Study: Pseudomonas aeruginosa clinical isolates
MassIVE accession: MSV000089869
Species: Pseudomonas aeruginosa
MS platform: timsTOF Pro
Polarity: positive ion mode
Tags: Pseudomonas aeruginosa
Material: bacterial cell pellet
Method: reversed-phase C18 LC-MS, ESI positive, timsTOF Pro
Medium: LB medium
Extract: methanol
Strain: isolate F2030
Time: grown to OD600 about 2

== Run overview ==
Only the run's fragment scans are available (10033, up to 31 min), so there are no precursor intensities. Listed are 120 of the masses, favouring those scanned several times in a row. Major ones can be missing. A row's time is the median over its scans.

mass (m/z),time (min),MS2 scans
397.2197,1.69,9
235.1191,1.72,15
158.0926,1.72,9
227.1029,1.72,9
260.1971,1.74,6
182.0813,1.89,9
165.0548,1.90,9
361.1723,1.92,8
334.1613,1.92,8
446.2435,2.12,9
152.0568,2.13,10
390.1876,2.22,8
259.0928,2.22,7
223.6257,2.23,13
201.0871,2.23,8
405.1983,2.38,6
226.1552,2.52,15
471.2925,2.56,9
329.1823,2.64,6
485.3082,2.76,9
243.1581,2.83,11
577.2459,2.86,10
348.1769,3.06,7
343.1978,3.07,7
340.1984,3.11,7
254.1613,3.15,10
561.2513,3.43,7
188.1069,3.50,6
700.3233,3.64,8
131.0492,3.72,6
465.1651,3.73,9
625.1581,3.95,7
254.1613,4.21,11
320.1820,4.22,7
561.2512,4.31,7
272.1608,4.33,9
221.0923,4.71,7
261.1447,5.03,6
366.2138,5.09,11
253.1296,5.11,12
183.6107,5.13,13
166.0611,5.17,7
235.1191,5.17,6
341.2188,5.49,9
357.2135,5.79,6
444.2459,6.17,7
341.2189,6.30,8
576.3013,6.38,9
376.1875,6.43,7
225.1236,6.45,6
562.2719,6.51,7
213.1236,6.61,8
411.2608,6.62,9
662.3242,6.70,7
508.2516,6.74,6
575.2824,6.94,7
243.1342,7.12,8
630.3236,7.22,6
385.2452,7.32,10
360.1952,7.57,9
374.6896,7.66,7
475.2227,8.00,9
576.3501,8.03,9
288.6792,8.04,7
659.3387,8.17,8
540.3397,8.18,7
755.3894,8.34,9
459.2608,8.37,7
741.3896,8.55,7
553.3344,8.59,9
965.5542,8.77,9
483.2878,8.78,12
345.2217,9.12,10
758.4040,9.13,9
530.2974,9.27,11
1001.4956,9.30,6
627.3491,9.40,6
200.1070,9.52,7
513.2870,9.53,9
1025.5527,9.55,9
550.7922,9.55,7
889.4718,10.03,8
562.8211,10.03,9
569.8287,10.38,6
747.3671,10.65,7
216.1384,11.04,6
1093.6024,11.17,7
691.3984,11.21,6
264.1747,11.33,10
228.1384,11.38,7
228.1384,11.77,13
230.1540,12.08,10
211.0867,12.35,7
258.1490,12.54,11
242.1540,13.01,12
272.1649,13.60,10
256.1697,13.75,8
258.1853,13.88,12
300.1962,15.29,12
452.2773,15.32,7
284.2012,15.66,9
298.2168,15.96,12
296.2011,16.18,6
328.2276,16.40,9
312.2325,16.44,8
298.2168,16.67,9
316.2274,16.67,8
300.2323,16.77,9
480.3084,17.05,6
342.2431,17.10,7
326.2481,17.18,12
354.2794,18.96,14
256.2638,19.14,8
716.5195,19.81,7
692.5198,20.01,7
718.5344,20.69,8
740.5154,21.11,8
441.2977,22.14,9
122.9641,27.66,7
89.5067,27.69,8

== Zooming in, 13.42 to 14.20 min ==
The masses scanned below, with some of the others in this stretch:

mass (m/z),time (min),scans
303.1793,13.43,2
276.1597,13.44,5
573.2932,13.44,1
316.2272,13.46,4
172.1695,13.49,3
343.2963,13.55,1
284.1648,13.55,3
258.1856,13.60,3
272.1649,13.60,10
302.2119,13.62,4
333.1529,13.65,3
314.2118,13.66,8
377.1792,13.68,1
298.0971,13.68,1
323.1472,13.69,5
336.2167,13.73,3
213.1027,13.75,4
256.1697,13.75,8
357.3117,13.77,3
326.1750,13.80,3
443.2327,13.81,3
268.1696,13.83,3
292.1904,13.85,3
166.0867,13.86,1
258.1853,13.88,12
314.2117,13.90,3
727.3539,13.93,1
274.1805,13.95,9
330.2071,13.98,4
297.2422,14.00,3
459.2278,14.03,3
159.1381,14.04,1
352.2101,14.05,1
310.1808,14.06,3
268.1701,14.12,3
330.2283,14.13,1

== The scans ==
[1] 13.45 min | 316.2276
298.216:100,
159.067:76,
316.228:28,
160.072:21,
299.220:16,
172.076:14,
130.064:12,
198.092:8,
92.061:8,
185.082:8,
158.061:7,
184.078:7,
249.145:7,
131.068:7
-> Ion C20H30NO2+, likely [M+H]+ of C20H29NO2; structure open. Class: Quinolines and derivatives.
Fragment ions: 158.061 C10H8NO+; 159.067 C10H9NO+•; 172.076 C11H10NO+; 298.216 C20H28NO+ (loss of H2O); 316.228 precursor
Chance of each structure for C20H29NO2 [M+H]+: CCCCCCCCC(O)CCc1cc(=O)c2ccccc2[nH]1 (in silico) (4%); 1-oxido-2-undecyl-1H-quinolin-1-ium-4-one, CCCCCCCCCCCC1=CC(=O)c2ccccc2[NH+]1[O-] (3%); CCCCCCCCCC(O)Cc1cc(=O)c2ccccc2[nH]1 (in silico) (3%); none of these (90%)

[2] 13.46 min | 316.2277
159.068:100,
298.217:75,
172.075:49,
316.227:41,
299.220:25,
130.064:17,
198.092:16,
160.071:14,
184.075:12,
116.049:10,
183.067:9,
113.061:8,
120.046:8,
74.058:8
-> Ion C20H30NO2+, likely [M+H]+ of C20H29NO2; structure open.
Fragment ions: 116.049 C8H6N+; 159.068 C10H9NO+•; 172.075 C11H10NO+; 298.217 C20H28NO+ (loss of H2O); 316.227 precursor
Chance of each structure for C20H29NO2 [M+H]+: CCCCCCCCC(O)CCc1cc(=O)c2ccccc2[nH]1 (in silico) (4%); 1-oxido-2-undecyl-1H-quinolin-1-ium-4-one, CCCCCCCCCCCC1=CC(=O)c2ccccc2[NH+]1[O-] (3%); CCCCCCCCCC(O)Cc1cc(=O)c2ccccc2[nH]1 (in silico) (3%); none of these (90%)

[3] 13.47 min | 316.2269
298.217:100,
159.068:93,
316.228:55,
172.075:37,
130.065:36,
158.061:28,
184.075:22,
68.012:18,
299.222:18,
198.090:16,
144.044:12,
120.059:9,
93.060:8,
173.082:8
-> Ion C20H30NO2+, likely [M+H]+ of C20H29NO2; structure open.
Fragment ions: 68.012 C3H2NO+; 130.065 C9H8N+; 144.044 C9H6NO+; 158.061 C10H8NO+; 159.068 C10H9NO+•; 172.075 C11H10NO+; 298.217 C20H28NO+ (loss of H2O); 316.228 precursor
Chance of each structure for C20H29NO2 [M+H]+: CCCCCCCCC(O)CCc1cc(=O)c2ccccc2[nH]1 (in silico) (4%); 1-oxido-2-undecyl-1H-quinolin-1-ium-4-one, CCCCCCCCCCCC1=CC(=O)c2ccccc2[NH+]1[O-] (3%); CCCCCCCCCC(O)Cc1cc(=O)c2ccccc2[nH]1 (in silico) (3%); none of these (90%)

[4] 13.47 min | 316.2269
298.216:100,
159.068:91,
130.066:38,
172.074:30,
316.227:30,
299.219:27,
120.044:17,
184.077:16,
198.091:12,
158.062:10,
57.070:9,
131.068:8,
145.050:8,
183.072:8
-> Ion C20H30NO2+, likely [M+H]+ of C20H29NO2; structure open.
Fragment ions: 57.070 C4H9+; 120.044 C7H6NO+; 130.066 C9H8N+; 159.068 C10H9NO+•; 298.216 C20H28NO+ (loss of H2O); 316.227 precursor
Chance of each structure for C20H29NO2 [M+H]+: CCCCCCCCC(O)CCc1cc(=O)c2ccccc2[nH]1 (in silico) (4%); 1-oxido-2-undecyl-1H-quinolin-1-ium-4-one, CCCCCCCCCCCC1=CC(=O)c2ccccc2[NH+]1[O-] (3%); CCCCCCCCCC(O)Cc1cc(=O)c2ccccc2[nH]1 (in silico) (3%); none of these (90%)

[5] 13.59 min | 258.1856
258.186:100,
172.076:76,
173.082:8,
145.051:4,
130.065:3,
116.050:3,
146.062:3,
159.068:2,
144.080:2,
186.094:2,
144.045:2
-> Ion C17H24NO+, likely [M+H]+ of C17H23NO; structure open.
Fragment ions: 172.076 C11H10NO+ (loss of C6H14); 258.186 precursor
Chance of each structure for C17H23NO [M+H]+: CCCCCCCCC1=Nc2ccccc2C(=O)C1 (in silico) (13%); 2-(5-methylheptyl)-1H-quinolin-4-one, CCC(C)CCCCc1cc(=O)c2ccccc2[nH]1 (6%); CCCCCCC(C)c1cc(=O)c2ccccc2[nH]1 (in silico) (3%); none of these (78%)

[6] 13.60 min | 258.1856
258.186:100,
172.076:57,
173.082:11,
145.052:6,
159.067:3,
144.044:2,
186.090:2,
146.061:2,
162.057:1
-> Ion C17H24NO+, likely [M+H]+ of C17H23NO; structure open.
Fragment ions: 144.044 C9H6NO+; 145.052 C9H7NO+•; 172.076 C11H10NO+ (loss of C6H14); 258.186 precursor
Chance of each structure for C17H23NO [M+H]+: 2-n-octyl-4-hydroxyquinoline, CCCCCCCCc1cc(=O)c2ccccc2[nH]1 (48%); 2-(4-methylheptyl)-1H-quinolin-4-one, CCCC(C)CCCc1cc(=O)c2ccccc2[nH]1 (10%); 2-(6-methylheptyl)-1H-quinolin-4-one, CC(C)CCCCCc1cc(=O)c2ccccc2[nH]1 (6%); 2-(5-methylheptyl)-1H-quinolin-4-one, CCC(C)CCCCc1cc(=O)c2ccccc2[nH]1 (4%); 2-Heptyl-4-methoxyquinoline, CCCCCCCc1cc(OC)c2ccccc2n1 (3%); none of these (29%)

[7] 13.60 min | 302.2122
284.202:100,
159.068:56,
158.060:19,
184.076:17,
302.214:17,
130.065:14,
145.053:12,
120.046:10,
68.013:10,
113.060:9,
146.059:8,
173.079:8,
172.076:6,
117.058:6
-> Ion C19H28NO2+, likely [M+H]+ of C19H27NO2; structure open.
Fragment ions: 68.013 C3H2NO+; 113.060 C6H9O2+; 130.065 C9H8N+; 145.053 C9H7NO+•; 146.059 C9H8NO+; 158.060 C10H8NO+; 159.068 C10H9NO+•; 172.076 C11H10NO+; 284.202 C19H26NO+ (loss of H2O); 302.214 precursor

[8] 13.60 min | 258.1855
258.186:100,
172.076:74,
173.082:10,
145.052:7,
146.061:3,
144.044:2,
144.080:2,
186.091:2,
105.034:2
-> Ion C17H24NO+, likely [M+H]+ of C17H23NO; structure open.
Fragment ions: 172.076 C11H10NO+ (loss of C6H14); 258.186 precursor
Chance of each structure for C17H23NO [M+H]+: CCCCCCCCC1=Nc2ccccc2C(=O)C1 (in silico) (13%); 2-(5-methylheptyl)-1H-quinolin-4-one, CCC(C)CCCCc1cc(=O)c2ccccc2[nH]1 (6%); CCCCCCC(C)c1cc(=O)c2ccccc2[nH]1 (in silico) (3%); none of these (78%)

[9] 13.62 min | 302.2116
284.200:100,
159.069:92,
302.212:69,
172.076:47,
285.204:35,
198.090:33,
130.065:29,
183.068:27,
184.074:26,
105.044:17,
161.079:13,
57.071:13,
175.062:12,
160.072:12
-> Ion C19H28NO2+, likely [M+H]+ of C19H27NO2; structure open.
Fragment ions: 57.071 C4H9+; 130.065 C9H8N+; 159.069 C10H9NO+•; 172.076 C11H10NO+; 175.062 C10H9NO2+•; 284.200 C19H26NO+ (loss of H2O); 302.212 precursor
Chance of each structure for C19H27NO2 [M+H]+: 2-(10-hydroxydecyl)-1H-quinolin-4-one, O=c1cc(CCCCCCCCCCO)[nH]c2ccccc12 (10%); none of these (90%)

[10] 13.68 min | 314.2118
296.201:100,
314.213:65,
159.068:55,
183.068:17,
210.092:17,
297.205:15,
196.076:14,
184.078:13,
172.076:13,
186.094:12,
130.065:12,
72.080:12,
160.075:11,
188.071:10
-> Ion C20H28NO2+, likely [M+H]+ of C20H27NO2; structure open.
Fragment ions: 72.080 C4H10N+; 130.065 C9H8N+; 159.068 C10H9NO+•; 160.075 C10H10NO+; 172.076 C11H10NO+; 183.068 C12H9NO+•; 188.071 C11H10NO2+; 296.201 C20H26NO+ (loss of H2O); 314.213 precursor

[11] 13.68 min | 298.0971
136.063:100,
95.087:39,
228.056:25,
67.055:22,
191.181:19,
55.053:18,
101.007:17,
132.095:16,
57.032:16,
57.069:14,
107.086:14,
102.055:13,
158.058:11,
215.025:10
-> [M+H]+ of C11H15N5O3S; a weak lead is 5'-methylthioadenosine, CSCC1OC(n2cnc3c(N)ncnc32)C(O)C1O or something close to it.
Fragment ions: 55.053 C4H7+; 57.069 C4H9+; 67.055 C5H7+; 101.007 C4H5OS+; 102.055 C4H8NO2+; 107.086 C8H11+; 136.063 C7H8N2O+•; 158.058 C8H6N4+•; 228.056 C7H10N5O2S+ (loss of C4H6O)
Chance of each structure for C11H15N5O3S [M+H]+: 5'-methylthioadenosine, CSCC1OC(n2cnc3c(N)ncnc32)C(O)C1O (34%); CSC1C(O)C(CO)OC1n1cnc2c(N)ncnc21 (7%); CC1(n2cnc3c(N)ncnc32)OC(CO)C(O)C1S (5%); none of these (54%)

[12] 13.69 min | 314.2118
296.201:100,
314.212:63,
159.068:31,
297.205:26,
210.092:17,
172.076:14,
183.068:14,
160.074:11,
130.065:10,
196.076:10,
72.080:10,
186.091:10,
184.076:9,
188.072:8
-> Ion C20H28NO2+, likely [M+H]+ of C20H27NO2; structure open. Class: Quinolines and derivatives.
Fragment ions: 72.080 C4H10N+; 130.065 C9H8N+; 159.068 C10H9NO+•; 172.076 C11H10NO+; 183.068 C12H9NO+•; 184.076 C12H10NO+; 186.091 C12H12NO+; 188.072 C11H10NO2+; 296.201 C20H26NO+ (loss of H2O); 314.212 precursor

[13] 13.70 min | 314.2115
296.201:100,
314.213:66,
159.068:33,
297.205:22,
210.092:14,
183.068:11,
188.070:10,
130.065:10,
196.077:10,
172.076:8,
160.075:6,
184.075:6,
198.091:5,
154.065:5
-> Ion formula C20H28NO2+; adduct and structure open.
Fragment ions: 130.065 C9H8N+; 154.065 C11H8N+; 159.068 C10H9NO+•; 160.075 C10H10NO+; 172.076 C11H10NO+; 183.068 C12H9NO+•; 184.075 C12H10NO+; 188.070 C11H10NO2+; 198.091 C13H12NO+; 296.201 C20H26NO+ (loss of H2O); 314.213 precursor

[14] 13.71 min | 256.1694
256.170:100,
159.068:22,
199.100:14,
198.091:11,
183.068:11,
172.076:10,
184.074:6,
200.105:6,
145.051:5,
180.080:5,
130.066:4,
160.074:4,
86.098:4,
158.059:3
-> Ion formula C17H22NO+; adduct and structure open.
Fragment ions: 130.066 C9H8N+; 145.051 C9H7NO+•; 158.059 C10H8NO+ (loss of C7H14); 159.068 C10H9NO+•; 172.076 C11H10NO+ (loss of C6H12); 198.091 C13H12NO+ (loss of C4H10); 199.100 C13H13NO+•; 256.170 precursor

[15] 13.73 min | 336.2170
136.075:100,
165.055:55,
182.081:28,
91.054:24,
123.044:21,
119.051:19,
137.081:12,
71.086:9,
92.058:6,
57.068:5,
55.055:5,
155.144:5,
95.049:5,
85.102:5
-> Tentative: C10:0 N-Acyl Tyrosine (C19H29NO4, [M+H]+), CCCCCCCCCC(=O)NC(Cc1ccc(O)cc1)C(=O)O, or a close isomer.
Fragment ions: 85.102 C6H13+; 91.054 C7H7+; 95.049 C6H7O+; 123.044 C7H7O2+; 136.075 C8H10NO+; 165.055 C9H9O3+; 182.081 C9H12NO3+

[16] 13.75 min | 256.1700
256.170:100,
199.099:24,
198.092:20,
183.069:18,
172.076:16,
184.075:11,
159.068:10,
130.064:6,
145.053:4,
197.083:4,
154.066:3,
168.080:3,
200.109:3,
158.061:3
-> Level 4: C17H22NO+.
Fragment ions: 145.053 C9H7NO+•; 154.066 C11H8N+; 158.061 C10H8NO+ (loss of C7H14); 159.068 C10H9NO+•; 168.080 C12H10N+ (loss of C5H12O); 172.076 C11H10NO+ (loss of C6H12); 184.075 C12H10NO+ (loss of C5H12); 198.092 C13H12NO+ (loss of C4H10); 199.099 C13H13NO+•; 256.170 precursor

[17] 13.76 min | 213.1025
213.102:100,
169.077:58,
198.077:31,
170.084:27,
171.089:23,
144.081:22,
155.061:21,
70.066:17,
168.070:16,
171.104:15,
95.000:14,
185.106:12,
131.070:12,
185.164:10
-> Ion C13H13N2O+, likely [M+H]+ of C13H12N2O; structure open.
Fragment ions: 70.066 C4H8N+; 144.081 C10H10N+ (loss of C3H3NO); 155.061 C10H7N2+ (loss of C3H6O); 169.077 C11H9N2+ (loss of C2H4O); 170.084 C11H10N2+•; 171.104 C12H13N+•; 185.106 C12H13N2+ (loss of CO); 213.102 precursor
Chance of each structure for C13H12N2O [M+H]+: Harmine, COc1ccc2c(c1)[nH]c1c(C)nccc12 (41%); 6-Methoxyharman, COc1ccc2[nH]c3c(C)nccc3c2c1 (14%); 7-methoxy-1-methyl-2H-pyrido[3,4-b]indole, COc1ccc2c3cc[nH]c(C)c-3nc2c1 (13%); 7-methoxy-1-methyl-5H-pyrido[4,3-b]indole, COc1ccc2c(c1)[nH]c1ccnc(C)c12 (3%); none of these (29%)

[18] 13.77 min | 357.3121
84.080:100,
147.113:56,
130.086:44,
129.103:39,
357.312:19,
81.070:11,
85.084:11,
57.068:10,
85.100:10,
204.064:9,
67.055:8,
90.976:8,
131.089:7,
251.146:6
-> C20H40N2O3, [M+H]+: Lys-C14:0 or an isomer (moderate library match). CCCCCCCCCCCCCC(=O)NC(CCCCN)C(=O)O Chain, branch and double-bond positions are not determined.
Fragment ions: 67.055 C5H7+; 81.070 C6H9+; 84.080 C5H10N+; 129.103 C6H13N2O+; 130.086 C6H12NO2+; 147.113 C6H15N2O2+; 357.312 precursor

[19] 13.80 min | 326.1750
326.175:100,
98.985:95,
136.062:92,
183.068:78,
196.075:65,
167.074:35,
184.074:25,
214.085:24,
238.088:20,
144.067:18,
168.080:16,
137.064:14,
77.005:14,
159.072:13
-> Ion formula C20H24NO3+; adduct and structure open. A better scan would help confirm this.

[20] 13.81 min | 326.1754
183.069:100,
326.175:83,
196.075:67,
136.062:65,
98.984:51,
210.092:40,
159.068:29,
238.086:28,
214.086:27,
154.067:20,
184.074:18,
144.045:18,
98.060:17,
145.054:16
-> Ion formula C20H24NO3+; adduct and structure open.
Fragment ions: 98.060 C5H8NO+; 144.045 C9H6NO+; 159.068 C10H9NO+•; 183.069 C12H9NO+•; 196.075 C13H10NO+; 210.092 C14H12NO+; 214.086 C13H12NO2+; 238.086 C15H12NO2+ (loss of C5H12O); 326.175 precursor

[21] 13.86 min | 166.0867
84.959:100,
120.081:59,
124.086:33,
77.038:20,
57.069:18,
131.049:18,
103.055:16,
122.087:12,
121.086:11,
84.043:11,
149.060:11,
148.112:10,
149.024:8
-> Ion formula C9H12NO2+; adduct and structure open. Some main peaks are unassigned, so the spectrum may be mixed.

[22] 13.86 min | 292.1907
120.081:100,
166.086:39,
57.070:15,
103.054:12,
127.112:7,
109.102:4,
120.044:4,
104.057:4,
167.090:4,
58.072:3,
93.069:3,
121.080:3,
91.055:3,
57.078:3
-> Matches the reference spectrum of Phe-C8:0. Formula C17H25NO3, ion [M+H]+, structure C(c1ccccc1)C(NC(=O)CCCCCCC)C(=O)O.
Fragment ions: 57.070 C4H9+; 103.054 C8H7+; 109.102 C8H13+; 120.081 C8H10N+ phenylalanine immonium; 127.112 C8H15O+; 166.086 C9H12NO2+

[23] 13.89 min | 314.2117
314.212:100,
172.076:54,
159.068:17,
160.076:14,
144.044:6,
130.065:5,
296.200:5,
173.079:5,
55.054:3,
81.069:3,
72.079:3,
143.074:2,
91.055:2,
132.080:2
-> Ion C20H28NO2+, likely [M+H]+ of C20H27NO2; structure open.
Fragment ions: 55.054 C4H7+; 91.055 C7H7+; 130.065 C9H8N+; 132.080 C9H10N+; 144.044 C9H6NO+; 159.068 C10H9NO+•; 160.076 C10H10NO+; 172.076 C11H10NO+; 296.200 C20H26NO+ (loss of H2O); 314.212 precursor
Chance of each structure for C20H27NO2 [M+H]+: CCCCCCCCCC=Cc1cc(=O)c2ccccc2n1O (in silico) (13%); none of these (87%)

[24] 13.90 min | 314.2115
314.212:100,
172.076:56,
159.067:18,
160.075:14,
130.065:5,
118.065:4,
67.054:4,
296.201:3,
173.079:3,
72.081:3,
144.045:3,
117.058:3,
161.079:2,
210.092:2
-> Ion C20H28NO2+, likely [M+H]+ of C20H27NO2; structure open.
Fragment ions: 67.054 C5H7+; 72.081 C4H10N+; 118.065 C8H8N+; 130.065 C9H8N+; 144.045 C9H6NO+; 159.067 C10H9NO+•; 160.075 C10H10NO+; 172.076 C11H10NO+; 296.201 C20H26NO+ (loss of H2O); 314.212 precursor
Chance of each structure for C20H27NO2 [M+H]+: CCCCCCCCCC=Cc1cc(=O)c2ccccc2n1O (in silico) (13%); none of these (87%)

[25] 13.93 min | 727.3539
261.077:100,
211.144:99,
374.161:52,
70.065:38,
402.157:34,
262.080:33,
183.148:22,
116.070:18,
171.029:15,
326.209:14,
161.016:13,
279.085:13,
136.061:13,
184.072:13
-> Formula C39H44F2N8O4 ([M+H]+), rings plus double bonds: 21. No structure assigned.
Fragment ions: 70.065 C4H8N+; 116.070 C5H10NO2+; 136.061 C4H10NO4+; 161.016 C5H3F2N2O2+; 184.072 C7H10N3O3+; 211.144 C11H19N2O2+; 261.077 C15H9N4O+; 279.085 C18H11F2N+•; 374.161 C21H20N5O2+

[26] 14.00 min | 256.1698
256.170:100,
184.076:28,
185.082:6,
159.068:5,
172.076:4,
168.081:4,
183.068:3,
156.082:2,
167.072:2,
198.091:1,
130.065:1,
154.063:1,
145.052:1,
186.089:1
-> Tentative formulas, best first: C17H22NO+, score 0.87. If right, neutral C17H21NO, [M+H]+. Under C17H22NO+: peaks explained: 198.091 C13H12NO+, 184.076 C12H10NO+, 172.076 C11H10NO+, 168.081 C12H10N+, 130.065 C9H8N+. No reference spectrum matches.

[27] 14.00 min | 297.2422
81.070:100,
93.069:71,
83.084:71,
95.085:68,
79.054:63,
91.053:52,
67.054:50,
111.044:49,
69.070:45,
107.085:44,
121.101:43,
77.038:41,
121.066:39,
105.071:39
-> Ion formula C18H33O3+; adduct and structure open.
Fragment ions: 67.054 C5H7+; 69.070 C5H9+; 77.038 C6H5+; 79.054 C6H7+; 81.070 C6H9+; 91.053 C7H7+; 93.069 C7H9+; 95.085 C7H11+; 107.085 C8H11+; 111.044 C6H7O2+; 121.101 C9H13+

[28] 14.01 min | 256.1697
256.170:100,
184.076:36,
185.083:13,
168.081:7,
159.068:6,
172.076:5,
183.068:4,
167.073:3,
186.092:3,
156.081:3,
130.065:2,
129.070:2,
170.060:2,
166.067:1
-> By mass alone: 156.081 C11H10N+, 130.065 C9H8N+, 129.070 C10H9+. No confident formula. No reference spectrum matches.

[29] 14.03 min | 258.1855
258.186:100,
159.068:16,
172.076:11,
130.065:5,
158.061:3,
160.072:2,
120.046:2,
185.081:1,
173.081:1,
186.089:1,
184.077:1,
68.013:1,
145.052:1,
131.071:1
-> Tentatively 2-n-octyl-4-hydroxyquinoline, CCCCCCCCc1cc(=O)c2ccccc2[nH]1 (C17H23NO, [M+H]+).
Fragment ions: 68.013 C3H2NO+; 130.065 C9H8N+; 158.061 C10H8NO+; 159.068 C10H9NO+•; 172.076 C11H10NO+ (loss of C6H14); 258.186 precursor
Chance of each structure for C17H23NO [M+H]+: 2-n-octyl-4-hydroxyquinoline, CCCCCCCCc1cc(=O)c2ccccc2[nH]1 (69%); 2-(6-methylheptyl)-1H-quinolin-4-one, CC(C)CCCCCc1cc(=O)c2ccccc2[nH]1 (3%); none of these (28%)

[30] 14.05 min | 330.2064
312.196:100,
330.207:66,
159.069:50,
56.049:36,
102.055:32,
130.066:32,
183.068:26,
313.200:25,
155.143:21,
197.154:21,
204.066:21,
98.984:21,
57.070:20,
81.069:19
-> Ion formula C20H28NO3+; adduct and structure open.
Fragment ions: 56.049 C3H6N+; 57.070 C4H9+; 81.069 C6H9+; 102.055 C4H8NO2+; 130.066 C9H8N+; 155.143 C10H19O+; 183.068 C12H9NO+•; 197.154 C12H21O2+; 204.066 C11H10NO3+; 312.196 C20H26NO2+ (loss of H2O); 330.207 precursor
Chance of each structure for C20H27NO3 [M+H]+: Hetisine, C=C1CC23CC4C5C6(C)CC(O)CC57C(C2C(O)C1C(O)C37)N4C6 (11%); 2-decyl-4-oxo-1H-quinoline-3-carboxylic acid, CCCCCCCCCCc1[nH]c2ccccc2c(=O)c1C(=O)O (6%); none of these (83%)

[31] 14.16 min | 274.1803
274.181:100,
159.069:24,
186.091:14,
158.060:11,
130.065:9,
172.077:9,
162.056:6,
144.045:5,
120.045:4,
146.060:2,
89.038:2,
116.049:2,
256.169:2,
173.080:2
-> Ion C17H24NO2+, likely [M+H]+ of C17H23NO2; structure open.
Fragment ions: 89.038 C7H5+; 116.049 C8H6N+; 120.045 C7H6NO+; 130.065 C9H8N+; 144.045 C9H6NO+; 146.060 C9H8NO+; 158.060 C10H8NO+; 159.069 C10H9NO+•; 162.056 C9H8NO2+; 186.091 C12H12NO+ (loss of C5H12O); 256.169 C17H22NO+ (loss of H2O); 274.181 precursor
Chance of each structure for C17H23NO2 [M+H]+: 2-n-octyl-4-hydroxyquinoline N-oxide, CCCCCCCCc1cc(O)c2ccccc2[n+]1[O-] (23%); 2-heptyl-1-methoxy-4(1H)-quinolinone, CCCCCCCc1cc(=O)c2ccccc2n1OC (3%); none of these (74%)

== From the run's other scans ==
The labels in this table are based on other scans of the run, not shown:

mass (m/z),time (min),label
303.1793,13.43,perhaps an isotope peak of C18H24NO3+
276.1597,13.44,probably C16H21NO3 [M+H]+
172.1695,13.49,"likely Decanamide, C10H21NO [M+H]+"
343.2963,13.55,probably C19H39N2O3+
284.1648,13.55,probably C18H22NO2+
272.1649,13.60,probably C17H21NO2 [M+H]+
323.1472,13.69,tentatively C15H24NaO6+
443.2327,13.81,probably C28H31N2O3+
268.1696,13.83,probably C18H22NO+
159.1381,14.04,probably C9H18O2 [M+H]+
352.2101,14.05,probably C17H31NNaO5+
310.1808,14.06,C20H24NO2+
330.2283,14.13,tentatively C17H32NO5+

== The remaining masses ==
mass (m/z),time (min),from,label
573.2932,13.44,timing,probably [2M+Na]+ of the molecule that gives 276.1597 (C16H21NO3)
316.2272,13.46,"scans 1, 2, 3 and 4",probably C20H29NO2 [M+H]+
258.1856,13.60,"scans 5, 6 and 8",probably C17H23NO [M+H]+
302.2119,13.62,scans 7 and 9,probably C19H27NO2 [M+H]+
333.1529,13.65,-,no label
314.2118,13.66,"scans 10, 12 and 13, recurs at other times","probably C20H27NO2 [M+H]+ (perhaps background, or a peak's tail)"
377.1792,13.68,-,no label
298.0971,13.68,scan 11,"tentatively 5'-methylthioadenosine or an isomer, C11H15N5O3S [M+H]+"
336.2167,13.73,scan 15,"tentatively C10:0 N-Acyl Tyrosine or an isomer, C19H29NO4 [M+H]+"
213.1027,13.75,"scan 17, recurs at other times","probably C13H12N2O [M+H]+ (perhaps background, or a peak's tail)"
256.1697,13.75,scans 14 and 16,C17H22NO+
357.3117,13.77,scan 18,"tentatively Lys-C14:0 or an isomer, C20H40N2O3 [M+H]+"
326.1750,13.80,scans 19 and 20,probably C20H24NO3+
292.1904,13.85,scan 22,"putatively Phe-C8:0, C17H25NO3 [M+H]+"
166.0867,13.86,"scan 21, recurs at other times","probably C9H12NO2+ (the spectrum may be mixed) (perhaps background, or a peak's tail)"
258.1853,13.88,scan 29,"tentatively 2-n-octyl-4-hydroxyquinoline, C17H23NO [M+H]+"
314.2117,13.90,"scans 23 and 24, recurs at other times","probably C20H27NO2 [M+H]+ (perhaps background, or a peak's tail)"
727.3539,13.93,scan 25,probably C39H44F2N8O4 [M+H]+
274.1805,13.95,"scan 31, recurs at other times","probably C17H23NO2 [M+H]+ (perhaps background, or a peak's tail)"
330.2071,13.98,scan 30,C20H28NO3+
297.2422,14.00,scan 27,C18H33O3+
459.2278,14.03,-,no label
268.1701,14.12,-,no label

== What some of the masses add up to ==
- At 13.44 min, 2 masses probably come from one molecule, C16H21NO3: 276.1597 [M+H]+ and 573.2932 [2M+Na]+.